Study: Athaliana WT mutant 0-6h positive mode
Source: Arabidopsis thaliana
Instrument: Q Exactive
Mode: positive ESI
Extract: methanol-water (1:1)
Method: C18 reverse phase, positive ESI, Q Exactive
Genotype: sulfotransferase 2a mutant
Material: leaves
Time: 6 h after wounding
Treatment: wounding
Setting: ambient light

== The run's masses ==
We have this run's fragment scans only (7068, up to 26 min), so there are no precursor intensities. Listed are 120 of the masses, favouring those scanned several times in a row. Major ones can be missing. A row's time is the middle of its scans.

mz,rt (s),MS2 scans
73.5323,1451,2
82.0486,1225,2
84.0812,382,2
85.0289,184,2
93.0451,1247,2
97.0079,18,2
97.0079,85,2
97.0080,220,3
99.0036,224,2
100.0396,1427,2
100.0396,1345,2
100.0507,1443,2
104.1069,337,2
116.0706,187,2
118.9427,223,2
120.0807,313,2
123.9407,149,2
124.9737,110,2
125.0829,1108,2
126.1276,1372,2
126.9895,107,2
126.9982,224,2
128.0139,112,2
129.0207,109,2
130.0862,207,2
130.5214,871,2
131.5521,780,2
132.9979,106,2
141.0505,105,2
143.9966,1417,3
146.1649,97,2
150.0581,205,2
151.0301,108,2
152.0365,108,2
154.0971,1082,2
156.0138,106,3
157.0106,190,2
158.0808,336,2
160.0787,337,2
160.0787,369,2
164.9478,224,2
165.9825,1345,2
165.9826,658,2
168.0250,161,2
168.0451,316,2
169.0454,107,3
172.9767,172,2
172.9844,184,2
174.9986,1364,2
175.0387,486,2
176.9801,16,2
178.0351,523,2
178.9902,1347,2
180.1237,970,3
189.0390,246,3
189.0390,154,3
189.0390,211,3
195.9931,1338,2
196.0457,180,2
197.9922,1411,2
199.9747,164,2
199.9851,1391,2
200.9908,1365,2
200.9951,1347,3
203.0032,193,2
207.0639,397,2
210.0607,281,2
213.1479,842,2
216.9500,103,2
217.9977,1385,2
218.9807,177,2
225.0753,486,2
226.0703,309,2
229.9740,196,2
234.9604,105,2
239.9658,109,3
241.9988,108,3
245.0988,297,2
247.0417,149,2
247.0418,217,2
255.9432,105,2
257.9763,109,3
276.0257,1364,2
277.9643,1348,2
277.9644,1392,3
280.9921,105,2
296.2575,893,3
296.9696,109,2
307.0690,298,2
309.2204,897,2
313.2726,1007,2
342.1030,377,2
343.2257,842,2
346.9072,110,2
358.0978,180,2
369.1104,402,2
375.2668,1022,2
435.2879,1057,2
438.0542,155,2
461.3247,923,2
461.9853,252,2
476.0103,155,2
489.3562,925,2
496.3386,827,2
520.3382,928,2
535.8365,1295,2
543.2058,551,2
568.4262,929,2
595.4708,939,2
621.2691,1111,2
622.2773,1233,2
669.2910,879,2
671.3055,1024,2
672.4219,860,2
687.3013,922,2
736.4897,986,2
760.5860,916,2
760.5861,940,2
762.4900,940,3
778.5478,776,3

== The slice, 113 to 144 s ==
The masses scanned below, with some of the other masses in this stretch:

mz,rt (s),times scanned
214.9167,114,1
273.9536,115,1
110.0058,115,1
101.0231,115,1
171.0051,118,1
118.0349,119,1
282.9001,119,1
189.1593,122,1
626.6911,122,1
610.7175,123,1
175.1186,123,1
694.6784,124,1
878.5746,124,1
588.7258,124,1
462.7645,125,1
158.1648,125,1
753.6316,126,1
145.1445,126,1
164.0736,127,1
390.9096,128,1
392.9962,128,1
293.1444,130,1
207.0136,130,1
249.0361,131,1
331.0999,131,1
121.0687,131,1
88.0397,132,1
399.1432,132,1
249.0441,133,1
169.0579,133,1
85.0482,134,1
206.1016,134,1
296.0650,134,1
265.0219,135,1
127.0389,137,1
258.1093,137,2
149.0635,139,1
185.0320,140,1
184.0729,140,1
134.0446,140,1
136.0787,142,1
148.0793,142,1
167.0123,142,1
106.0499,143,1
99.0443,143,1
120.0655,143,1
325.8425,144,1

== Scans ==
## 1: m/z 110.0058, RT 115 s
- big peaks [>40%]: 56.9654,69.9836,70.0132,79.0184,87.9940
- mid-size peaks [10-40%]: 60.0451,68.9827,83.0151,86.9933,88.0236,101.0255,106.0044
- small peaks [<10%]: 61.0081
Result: Not annotated.

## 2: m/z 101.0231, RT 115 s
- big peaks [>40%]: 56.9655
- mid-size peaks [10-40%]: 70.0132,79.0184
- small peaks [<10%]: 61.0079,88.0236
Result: Best ion formula, uncertain: C4H5O3+. May be an in-source fragment. Some main peaks are unassigned, so the spectrum may be mixed.

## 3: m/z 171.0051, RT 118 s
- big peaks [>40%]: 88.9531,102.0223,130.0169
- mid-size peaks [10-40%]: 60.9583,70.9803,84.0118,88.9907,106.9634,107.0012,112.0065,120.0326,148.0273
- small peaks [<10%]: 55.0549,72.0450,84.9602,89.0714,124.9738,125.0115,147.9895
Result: Probably not a sample metabolite as such: calcium adduct ion, CaC2H8N2O3Na+.

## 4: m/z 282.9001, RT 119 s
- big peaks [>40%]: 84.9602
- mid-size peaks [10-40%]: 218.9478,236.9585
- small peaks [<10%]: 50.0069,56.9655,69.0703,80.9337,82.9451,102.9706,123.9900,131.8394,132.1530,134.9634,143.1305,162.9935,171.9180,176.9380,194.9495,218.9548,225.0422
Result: Reads as inorganic or metal-containing ion.

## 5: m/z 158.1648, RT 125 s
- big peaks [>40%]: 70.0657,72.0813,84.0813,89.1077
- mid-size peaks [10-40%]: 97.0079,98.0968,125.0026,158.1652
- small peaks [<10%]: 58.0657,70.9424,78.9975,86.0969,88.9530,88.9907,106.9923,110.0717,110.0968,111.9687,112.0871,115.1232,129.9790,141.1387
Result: C8H20N3+; most likely C8H19N3 as [M+H]+. No structure assigned. Likely class: Organonitrogen compounds.
Ranked candidates for C8H19N3 [M+H]+: NCC=CCNCCCCN (in silico) (0.12); N'-[3-(aziridin-1-yl)propyl]propane-1,3-diamine, NCCCNCCCN1CC1 (0.07); other (0.81)
Peak assignments: 158.1652 C8H20N3+ precursor; 115.1232 C6H15N2+ (loss of C2H5N); 98.0968 C6H12N+ (loss of C2H8N2); 89.1077 C4H13N2+ (loss of C4H7N); 86.0969 C5H12N+ (loss of C3H8N2); 84.0813 C5H10N+ (loss of C3H10N2); 72.0813 C4H10N+ (loss of C4H10N2); 70.0657 C4H8N+ (loss of C4H12N2); 58.0657 C3H8N+

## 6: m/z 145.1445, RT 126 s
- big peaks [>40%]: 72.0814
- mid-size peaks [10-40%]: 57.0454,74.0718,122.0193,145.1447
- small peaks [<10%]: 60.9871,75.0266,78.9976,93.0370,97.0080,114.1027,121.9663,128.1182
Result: C6H17N4+; most likely C6H16N4 as [M+H]+. No structure assigned. Likely class: Organonitrogen compounds.
Ranked candidates for C6H16N4 [M+H]+: N6-Methylagmatine, CNC(=N)NCCCCN (0.15); other (0.85)
Peak assignments: 145.1447 C6H17N4+ precursor; 128.1182 C6H14N3+ (loss of NH3); 72.0814 C4H10N+ (loss of C2H7N3); 57.0454 C2H5N2+ (loss of C4H12N2)

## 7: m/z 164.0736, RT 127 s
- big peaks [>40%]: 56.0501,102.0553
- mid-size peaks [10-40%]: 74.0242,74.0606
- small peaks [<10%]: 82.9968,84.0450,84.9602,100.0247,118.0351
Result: [M]+, C6H14NO2S, C[S+](C)CCC(N)C(=O)O, S-methylmethionine [level 2]. (Carboxylic acids and derivatives).
Peak assignments: 102.0553 C4H8NO2+ (loss of C2H6S); 84.0450 C4H6NO+; 74.0606 C3H8NO+ (loss of C3H6OS); 74.0242 C2H4NO2+ (loss of C4H10S); 56.0501 C3H6N+

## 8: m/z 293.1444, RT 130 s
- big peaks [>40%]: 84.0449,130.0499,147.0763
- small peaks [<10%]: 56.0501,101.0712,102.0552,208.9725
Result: Ion formula C10H21N4O6+; adduct and structure open. Likely class: Carboxylic acids and derivatives.
Peak assignments: 147.0763 C5H11N2O3+; 130.0499 C5H8NO3+; 84.0449 C4H6NO+; 56.0501 C3H6N+

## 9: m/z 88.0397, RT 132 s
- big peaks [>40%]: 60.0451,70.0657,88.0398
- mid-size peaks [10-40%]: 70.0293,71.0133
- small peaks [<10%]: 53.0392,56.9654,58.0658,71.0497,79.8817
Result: C3H6NO2+; most likely C3H5NO2 as [M+H]+. No structure assigned.
Ranked candidates for C3H5NO2 [M+H]+: Dehydroalanine, C=C(N)C(=O)O (0.14); 2-Oxazolidinone, O=C1NCCO1 (0.14); Pyruvamide, CC(=O)C(N)=O (0.12); 2-iminiopropanoate, CC(=N)C(=O)O (0.06); 3-hydroxy-3-methylaziridin-2-one, CC1(O)NC1=O (0.03); other (0.51)
Peak assignments: 88.0398 C3H6NO2+ precursor; 71.0133 C3H3O2+ (loss of NH3); 70.0293 C3H4NO+ (loss of H2O); 60.0451 C2H6NO+ (loss of CO)

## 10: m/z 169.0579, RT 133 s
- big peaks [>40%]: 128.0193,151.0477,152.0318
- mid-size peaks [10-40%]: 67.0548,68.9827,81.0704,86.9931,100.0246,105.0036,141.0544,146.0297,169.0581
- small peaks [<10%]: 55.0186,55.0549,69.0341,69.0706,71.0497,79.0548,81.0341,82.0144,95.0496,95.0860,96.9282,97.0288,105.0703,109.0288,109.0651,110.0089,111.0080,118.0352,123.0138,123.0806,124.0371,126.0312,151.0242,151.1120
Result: [M+Na]+ of C5H10N2O3; a weak lead is Glutamine, NC(=O)CCC(N)C(=O)O or something close to it.
Ranked candidates for C5H10N2O3 [M+Na]+: Glutamine, NC(=O)CCC(N)C(=O)O (0.28); Isoglutamine, NC(=O)C(N)CCC(=O)O (0.04); other (0.68)
Peak assignments: 169.0581 C5H10N2NaO3+ precursor; 152.0318 C5H7NNaO3+ (loss of NH3); 151.0477 C5H8N2NaO2+ (loss of H2O); 124.0371 C4H7NNaO2+ (loss of CH3NO); 97.0288 C5H5O2+; 81.0341 C5H5O+; 69.0706 C5H9+ (loss of HN2NaO3); 69.0341 C4H5O+; 67.0548 C5H7+; 55.0549 C4H7+

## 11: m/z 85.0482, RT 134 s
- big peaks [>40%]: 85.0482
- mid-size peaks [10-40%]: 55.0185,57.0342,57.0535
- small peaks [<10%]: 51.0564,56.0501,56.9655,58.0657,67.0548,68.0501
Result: Precursor loses CO to 57.0535.

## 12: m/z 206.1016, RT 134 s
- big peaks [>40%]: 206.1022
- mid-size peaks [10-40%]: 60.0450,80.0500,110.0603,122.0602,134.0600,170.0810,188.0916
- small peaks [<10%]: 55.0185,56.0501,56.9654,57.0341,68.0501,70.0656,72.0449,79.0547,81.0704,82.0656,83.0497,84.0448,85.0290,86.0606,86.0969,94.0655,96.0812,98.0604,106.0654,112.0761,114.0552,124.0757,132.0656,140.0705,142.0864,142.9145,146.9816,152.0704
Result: C8H16NO5+; most likely C8H15NO5 as [M+H]+. No structure assigned.
Ranked candidates for C8H15NO5 [M+H]+: Casuarine, OCC1C(O)C(O)C2C(O)C(O)CN12 (0.13); uniflorine A, OC1CN2CC(O)C(O)C2C(O)C1O (0.04); other (0.83)
Peak assignments: 206.1022 C8H16NO5+ precursor; 188.0916 C8H14NO4+ (loss of H2O); 170.0810 C8H12NO3+ (loss of 2 H2O); 152.0704 C8H10NO2+ (loss of 3 H2O); 142.0864 C7H12NO2+ (loss of CH2O2 + H2O); 140.0705 C7H10NO2+; 134.0600 C8H8NO+; 132.0656 C5H10NO3+ (loss of C3H6O2); 124.0757 C7H10NO+; 122.0602 C7H8NO+; 114.0552 C5H8NO2+ (loss of C3H8O3); 112.0761 C6H10NO+ (loss of C2H6O4); 110.0603 C6H8NO+; 106.0654 C7H8N+; 98.0604 C5H8NO+; 96.0812 C6H10N+; 94.0655 C6H8N+; 86.0969 C5H12N+; 86.0606 C4H8NO+; 85.0290 C4H5O2+; 84.0448 C4H6NO+; 83.0497 C5H7O+; 82.0656 C5H8N+; 81.0704 C6H9+; 80.0500 C5H6N+; 79.0547 C6H7+; 72.0449 C3H6NO+; 70.0656 C4H8N+; 68.0501 C4H6N+; 60.0450 C2H6NO+; 57.0341 C3H5O+; 56.0501 C3H6N+; 55.0185 C3H3O+

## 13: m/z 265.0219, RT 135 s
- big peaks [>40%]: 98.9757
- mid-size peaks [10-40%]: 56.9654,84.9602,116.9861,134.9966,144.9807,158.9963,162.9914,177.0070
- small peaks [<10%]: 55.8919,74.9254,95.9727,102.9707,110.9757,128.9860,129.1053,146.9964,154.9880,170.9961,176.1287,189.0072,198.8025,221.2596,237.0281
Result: Probably not a sample metabolite as such: calcium adduct ion, CaC7H13O8+.

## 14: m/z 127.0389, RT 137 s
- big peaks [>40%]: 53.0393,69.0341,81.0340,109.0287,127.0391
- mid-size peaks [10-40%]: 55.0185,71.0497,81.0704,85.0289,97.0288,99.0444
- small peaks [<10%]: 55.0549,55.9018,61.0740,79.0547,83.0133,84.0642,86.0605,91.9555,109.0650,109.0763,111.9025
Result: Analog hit: Monomethyl glutaric acid | COC(=O)CCCC(=O)O | [M+H-H2O]+ | delta -2.0157 | -H2. Ion formula C6H7O3+. The scaffold is a hypothesis.
Peak assignments: 127.0391 C6H7O3+ precursor; 109.0287 C6H5O2+ (loss of H2O); 99.0444 C5H7O2+ (loss of CO); 97.0288 C5H5O2+ (loss of CH2O); 85.0289 C4H5O2+ (loss of C2H2O); 83.0133 C4H3O2+ (loss of C2H4O); 81.0340 C5H5O+ (loss of CH2O2); 71.0497 C4H7O+ (loss of C2O2); 69.0341 C4H5O+ (loss of C2H2O2); 55.0549 C4H7+ (loss of C2O3); 55.0185 C3H3O+ (loss of C3H4O2); 53.0393 C4H5+ (loss of C2H2O3)

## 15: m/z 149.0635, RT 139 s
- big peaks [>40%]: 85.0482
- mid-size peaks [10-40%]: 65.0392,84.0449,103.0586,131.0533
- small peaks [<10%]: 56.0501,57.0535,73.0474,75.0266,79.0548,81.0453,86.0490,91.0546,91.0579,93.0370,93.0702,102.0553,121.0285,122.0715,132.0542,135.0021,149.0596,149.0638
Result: Ion formula C5H10NO4+; adduct and structure open. What was isolated is the M+1 isotope of that ion.

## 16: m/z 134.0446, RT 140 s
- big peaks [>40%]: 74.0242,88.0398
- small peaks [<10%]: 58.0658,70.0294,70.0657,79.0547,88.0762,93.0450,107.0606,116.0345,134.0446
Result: [M+H]+, C4H7NO4, NC(CC(=O)O)C(=O)O, Aspartic acid [level 2]. Compound class: Organic acids and derivatives / Carboxylic acids and derivatives.
Peak assignments: 134.0446 C4H8NO4+ precursor; 116.0345 C4H6NO3+ (loss of H2O); 88.0398 C3H6NO2+ (loss of CH2O2); 74.0242 C2H4NO2+ (loss of C2H4O2); 70.0294 C3H4NO+ (loss of CH2O2 + H2O)

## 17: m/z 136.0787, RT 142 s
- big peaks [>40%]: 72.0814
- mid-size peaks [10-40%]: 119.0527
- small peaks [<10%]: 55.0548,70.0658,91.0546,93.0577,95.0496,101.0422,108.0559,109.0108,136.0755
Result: C5H14NOS+; most likely C5H13NOS as [M+H]+. No structure assigned.
Ranked candidates for C5H13NOS [M+H]+: 4-methylsulfinylbutan-1-amine, CS(=O)CCCCN (0.20); other (0.80)
Peak assignments: 119.0527 C5H11OS+ (loss of NH3); 101.0422 C5H9S+ (loss of H2O + NH3); 72.0814 C4H10N+ (loss of CH4OS); 70.0658 C4H8N+; 55.0548 C4H7+

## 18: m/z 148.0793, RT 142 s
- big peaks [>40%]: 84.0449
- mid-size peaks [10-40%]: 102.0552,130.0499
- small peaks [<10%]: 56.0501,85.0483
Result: [M+H]+ of C5H10N2O3; best candidate, uncertain: Glutamine, NC(=O)CCC(N)C(=O)O. What was isolated is the M+1 isotope of that ion.

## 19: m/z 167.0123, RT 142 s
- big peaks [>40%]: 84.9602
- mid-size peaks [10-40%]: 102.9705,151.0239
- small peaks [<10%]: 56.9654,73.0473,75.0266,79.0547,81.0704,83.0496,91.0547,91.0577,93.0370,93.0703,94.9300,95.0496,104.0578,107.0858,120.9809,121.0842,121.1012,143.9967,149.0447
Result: Probably not a sample metabolite as such: calcium adduct ion, CaC5H7N2O2+.

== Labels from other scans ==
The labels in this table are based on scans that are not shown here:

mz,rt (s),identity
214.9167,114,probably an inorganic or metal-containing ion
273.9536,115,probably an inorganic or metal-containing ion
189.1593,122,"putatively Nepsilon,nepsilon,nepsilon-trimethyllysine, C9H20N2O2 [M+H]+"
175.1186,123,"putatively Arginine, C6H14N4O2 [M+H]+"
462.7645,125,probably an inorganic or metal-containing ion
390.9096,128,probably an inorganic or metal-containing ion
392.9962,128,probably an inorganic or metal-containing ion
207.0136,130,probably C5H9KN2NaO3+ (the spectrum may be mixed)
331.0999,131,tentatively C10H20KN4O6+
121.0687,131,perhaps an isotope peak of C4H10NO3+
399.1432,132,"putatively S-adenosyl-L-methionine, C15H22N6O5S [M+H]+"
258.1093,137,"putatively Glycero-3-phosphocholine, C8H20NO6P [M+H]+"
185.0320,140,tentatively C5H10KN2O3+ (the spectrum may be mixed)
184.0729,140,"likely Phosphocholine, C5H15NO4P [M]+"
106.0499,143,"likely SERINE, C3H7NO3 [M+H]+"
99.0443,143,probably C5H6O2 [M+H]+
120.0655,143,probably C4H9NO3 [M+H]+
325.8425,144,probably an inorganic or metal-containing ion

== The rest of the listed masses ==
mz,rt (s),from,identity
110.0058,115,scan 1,no label
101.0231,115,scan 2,tentatively C4H5O3+ (the spectrum may be mixed)
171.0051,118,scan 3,probably a calcium adduct ion
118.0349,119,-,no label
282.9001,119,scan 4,probably an inorganic or metal-containing ion
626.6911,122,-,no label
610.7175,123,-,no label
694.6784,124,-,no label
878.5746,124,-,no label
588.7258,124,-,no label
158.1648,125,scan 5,probably C8H19N3 [M+H]+
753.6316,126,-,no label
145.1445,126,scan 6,probably C6H16N4 [M+H]+
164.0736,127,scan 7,"putatively S-methylmethionine, C6H14NO2S [M]+"
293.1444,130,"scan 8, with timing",probably [2M+H]+ of the molecule that gives 169.0579 (tentatively Glutamine or an isomer)
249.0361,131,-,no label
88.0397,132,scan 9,probably C3H5NO2 [M+H]+
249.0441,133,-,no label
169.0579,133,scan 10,"tentatively Glutamine or an isomer, C5H10N2O3 [M+Na]+"
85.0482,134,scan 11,no label
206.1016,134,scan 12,probably C8H15NO5 [M+H]+
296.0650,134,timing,probably [M+K]+ of the molecule that gives 258.1093 (putatively Glycero-3-phosphocholine)
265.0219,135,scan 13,probably a calcium adduct ion
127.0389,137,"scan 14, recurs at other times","C6H7O3+ (perhaps background, or a peak's tail)"
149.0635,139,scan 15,perhaps an isotope peak of C5H10NO4+
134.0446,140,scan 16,"putatively Aspartic acid, C4H7NO4 [M+H]+"
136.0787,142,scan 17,probably C5H13NOS [M+H]+
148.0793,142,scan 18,perhaps an isotope peak of C5H11N2O3+
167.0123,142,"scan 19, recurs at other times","probably a calcium adduct ion (perhaps background, or a peak's tail)"

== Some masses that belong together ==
- At 133 s, 2 masses probably come from one molecule, tentatively Glutamine or an isomer (C5H10N2O3): 169.0579 [M+Na]+ and 293.1444 [2M+H]+.
- At 137 s, 2 masses probably come from one molecule, putatively Glycero-3-phosphocholine (C8H20NO6P): 258.1093 [M+H]+ and 296.0650 [M+K]+.